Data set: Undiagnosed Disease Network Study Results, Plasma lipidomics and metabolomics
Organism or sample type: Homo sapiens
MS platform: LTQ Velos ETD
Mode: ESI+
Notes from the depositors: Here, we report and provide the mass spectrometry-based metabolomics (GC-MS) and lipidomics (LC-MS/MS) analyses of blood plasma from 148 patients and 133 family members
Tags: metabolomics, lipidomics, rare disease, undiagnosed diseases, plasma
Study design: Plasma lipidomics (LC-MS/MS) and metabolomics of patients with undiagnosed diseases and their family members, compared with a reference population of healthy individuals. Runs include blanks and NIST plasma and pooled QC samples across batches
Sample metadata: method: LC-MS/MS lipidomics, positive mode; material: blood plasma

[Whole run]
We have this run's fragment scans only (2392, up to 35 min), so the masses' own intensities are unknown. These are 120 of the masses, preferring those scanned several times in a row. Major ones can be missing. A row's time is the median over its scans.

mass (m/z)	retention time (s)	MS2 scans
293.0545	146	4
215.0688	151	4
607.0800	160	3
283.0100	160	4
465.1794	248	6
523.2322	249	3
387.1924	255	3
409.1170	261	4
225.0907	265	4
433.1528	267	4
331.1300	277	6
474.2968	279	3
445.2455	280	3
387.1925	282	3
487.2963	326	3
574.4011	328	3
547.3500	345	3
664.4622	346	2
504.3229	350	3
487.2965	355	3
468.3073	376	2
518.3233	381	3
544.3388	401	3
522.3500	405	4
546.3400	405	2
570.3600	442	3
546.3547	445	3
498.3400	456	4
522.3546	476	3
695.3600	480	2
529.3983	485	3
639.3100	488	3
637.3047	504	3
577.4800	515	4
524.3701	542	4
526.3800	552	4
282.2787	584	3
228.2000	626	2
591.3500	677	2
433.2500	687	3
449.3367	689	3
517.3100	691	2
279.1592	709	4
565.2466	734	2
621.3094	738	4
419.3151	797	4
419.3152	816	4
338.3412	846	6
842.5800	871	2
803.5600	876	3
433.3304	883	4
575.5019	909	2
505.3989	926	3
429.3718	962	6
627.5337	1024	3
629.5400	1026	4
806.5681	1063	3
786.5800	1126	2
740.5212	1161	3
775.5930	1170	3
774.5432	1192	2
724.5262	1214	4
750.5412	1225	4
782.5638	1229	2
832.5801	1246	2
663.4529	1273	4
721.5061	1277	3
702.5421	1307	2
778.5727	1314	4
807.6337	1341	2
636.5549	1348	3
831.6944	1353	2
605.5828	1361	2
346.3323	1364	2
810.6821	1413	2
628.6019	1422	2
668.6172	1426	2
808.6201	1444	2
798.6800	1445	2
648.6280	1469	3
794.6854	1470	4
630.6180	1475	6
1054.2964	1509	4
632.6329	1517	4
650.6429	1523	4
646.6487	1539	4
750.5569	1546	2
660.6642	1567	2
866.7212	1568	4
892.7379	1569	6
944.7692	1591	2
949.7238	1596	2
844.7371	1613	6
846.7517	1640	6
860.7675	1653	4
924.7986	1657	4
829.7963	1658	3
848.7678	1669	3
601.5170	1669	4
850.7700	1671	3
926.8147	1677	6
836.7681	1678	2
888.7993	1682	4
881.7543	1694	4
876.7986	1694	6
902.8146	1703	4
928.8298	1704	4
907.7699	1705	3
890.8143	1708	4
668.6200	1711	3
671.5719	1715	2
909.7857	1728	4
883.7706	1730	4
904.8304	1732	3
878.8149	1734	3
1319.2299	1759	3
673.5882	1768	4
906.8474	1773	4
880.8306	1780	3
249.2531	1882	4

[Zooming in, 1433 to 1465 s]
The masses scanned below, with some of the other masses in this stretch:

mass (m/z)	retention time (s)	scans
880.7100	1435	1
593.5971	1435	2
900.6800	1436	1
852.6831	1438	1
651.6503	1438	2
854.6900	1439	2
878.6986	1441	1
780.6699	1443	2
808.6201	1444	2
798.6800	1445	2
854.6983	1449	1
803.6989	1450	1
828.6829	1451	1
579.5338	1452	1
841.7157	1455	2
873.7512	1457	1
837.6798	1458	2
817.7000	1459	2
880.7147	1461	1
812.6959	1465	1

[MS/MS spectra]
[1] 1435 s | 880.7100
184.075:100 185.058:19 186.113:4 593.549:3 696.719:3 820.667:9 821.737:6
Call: Probably PC O-44:4, C52H98NO7P, as [M+H]+. This scan alone may not settle the call.
Fragment ions: 184.075 C12H10NO+; 186.113 C9H16NO3+

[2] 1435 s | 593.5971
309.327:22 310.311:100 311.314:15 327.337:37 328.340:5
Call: Likely CCCCCCCCCCCCCCCCCC(=O)NCCNC(=O)CCCCCCCCCCCCCCCCC or a close isomer (C38H76N2O2, [M+H]+).
Fragment ions: 309.327 C20H41N2+; 310.311 C20H40NO+; 327.337 C20H43N2O+

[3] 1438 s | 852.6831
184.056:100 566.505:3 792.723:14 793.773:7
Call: Tentative composition C50H95NO7P+. This scan alone may not settle the call. Some main peaks are unassigned, so the spectrum may be mixed.

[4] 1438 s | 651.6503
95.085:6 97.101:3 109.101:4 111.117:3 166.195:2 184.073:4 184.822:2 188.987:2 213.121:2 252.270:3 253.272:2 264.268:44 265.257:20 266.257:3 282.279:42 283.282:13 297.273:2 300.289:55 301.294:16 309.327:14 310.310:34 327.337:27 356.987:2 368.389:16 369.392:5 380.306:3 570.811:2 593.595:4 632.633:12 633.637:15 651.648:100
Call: Likely inorganic or metal-containing ion. This scan alone may not settle the call.

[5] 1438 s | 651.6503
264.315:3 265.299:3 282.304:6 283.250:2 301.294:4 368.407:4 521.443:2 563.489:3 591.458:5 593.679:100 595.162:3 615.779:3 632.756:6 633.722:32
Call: Likely inorganic or metal-containing ion.

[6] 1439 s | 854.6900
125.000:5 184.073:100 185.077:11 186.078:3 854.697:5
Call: Probably PC O-42:4, C50H94NO7P, as [M+H]+. What was isolated is the M+2 isotope of that ion.

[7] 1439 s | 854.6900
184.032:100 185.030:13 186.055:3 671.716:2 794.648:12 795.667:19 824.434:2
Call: Tentatively the lipid PC O-42:4 (C50H94NO7P, [M+H]+). What was isolated is the M+2 isotope of that ion.

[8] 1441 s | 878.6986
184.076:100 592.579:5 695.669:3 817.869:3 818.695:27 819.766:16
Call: Ion C52H97NO7P+, likely [M+H]+ of C52H96NO7P; structure open.
Fragment ions: 184.076 C12H10NO+

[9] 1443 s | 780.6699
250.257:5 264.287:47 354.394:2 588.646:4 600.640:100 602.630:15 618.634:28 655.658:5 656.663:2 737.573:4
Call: The ion is C47H90NO7+. This scan alone may not settle the call.

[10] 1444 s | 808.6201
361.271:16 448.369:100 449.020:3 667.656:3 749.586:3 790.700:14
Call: The ion is C47H87NO7P+. Likely class: Glycerophospholipids. This scan alone may not settle the call.

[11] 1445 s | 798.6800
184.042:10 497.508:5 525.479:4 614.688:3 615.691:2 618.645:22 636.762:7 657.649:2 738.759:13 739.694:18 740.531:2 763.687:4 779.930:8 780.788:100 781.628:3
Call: The ion is C47H92NO8+. This scan alone may not settle the call.

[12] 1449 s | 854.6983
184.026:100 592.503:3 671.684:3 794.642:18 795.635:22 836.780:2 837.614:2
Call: Tentative composition C50H97NO7P+. This scan alone may not settle the call. Some main peaks are unassigned, so the spectrum may be mixed.

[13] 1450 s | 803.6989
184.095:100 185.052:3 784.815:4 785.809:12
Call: The ion is C46H96N2O6P+. This scan alone may not settle the call.

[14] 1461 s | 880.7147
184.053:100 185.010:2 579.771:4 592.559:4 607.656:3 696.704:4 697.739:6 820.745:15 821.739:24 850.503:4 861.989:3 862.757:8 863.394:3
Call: Tentative composition C52H99NO7P+. This scan alone may not settle the call.

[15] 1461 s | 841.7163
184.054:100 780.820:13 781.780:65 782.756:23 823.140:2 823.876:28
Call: Tentative composition C49H98N2O6P+. This scan alone may not settle the call.

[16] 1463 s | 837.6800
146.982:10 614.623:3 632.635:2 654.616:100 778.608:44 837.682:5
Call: Probably SM 42:1;O2, C47H95N2O6P, as [M+Na]+.
Fragment ions: 146.982 C2H5NaO4P+; 778.608 C44H86NNaO6P+ loss of C3H9N; 837.682 precursor

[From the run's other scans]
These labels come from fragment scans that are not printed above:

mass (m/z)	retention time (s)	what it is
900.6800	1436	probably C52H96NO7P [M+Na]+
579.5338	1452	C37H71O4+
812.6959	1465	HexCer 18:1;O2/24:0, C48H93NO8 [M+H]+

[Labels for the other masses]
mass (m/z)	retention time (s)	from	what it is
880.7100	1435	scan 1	likely PC O-44:4, C52H98NO7P [M+H]+
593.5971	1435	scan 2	likely CCCCCCCCCCCCCCCCCC(=O)NCCNC(=O)CCCCCCCCCCCCCCCCC or an isomer, C38H76N2O2 [M+H]+, usually a lab contaminant
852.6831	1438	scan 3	tentatively C50H95NO7P+ (the spectrum may be mixed)
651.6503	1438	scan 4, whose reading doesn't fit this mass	not assigned
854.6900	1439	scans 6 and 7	perhaps an isotope peak of C50H95NO7P+
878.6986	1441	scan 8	probably C52H96NO7P [M+H]+
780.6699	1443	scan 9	probably C47H90NO7+
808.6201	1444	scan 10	probably C47H87NO7P+
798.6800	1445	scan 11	probably C47H92NO8+
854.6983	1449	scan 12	tentatively C50H97NO7P+ (the spectrum may be mixed)
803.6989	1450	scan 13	probably C46H96N2O6P+
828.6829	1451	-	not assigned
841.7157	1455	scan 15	tentatively C49H98N2O6P+
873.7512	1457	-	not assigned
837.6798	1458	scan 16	likely SM 42:1;O2, C47H95N2O6P [M+Na]+
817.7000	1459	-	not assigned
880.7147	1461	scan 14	tentatively C52H99NO7P+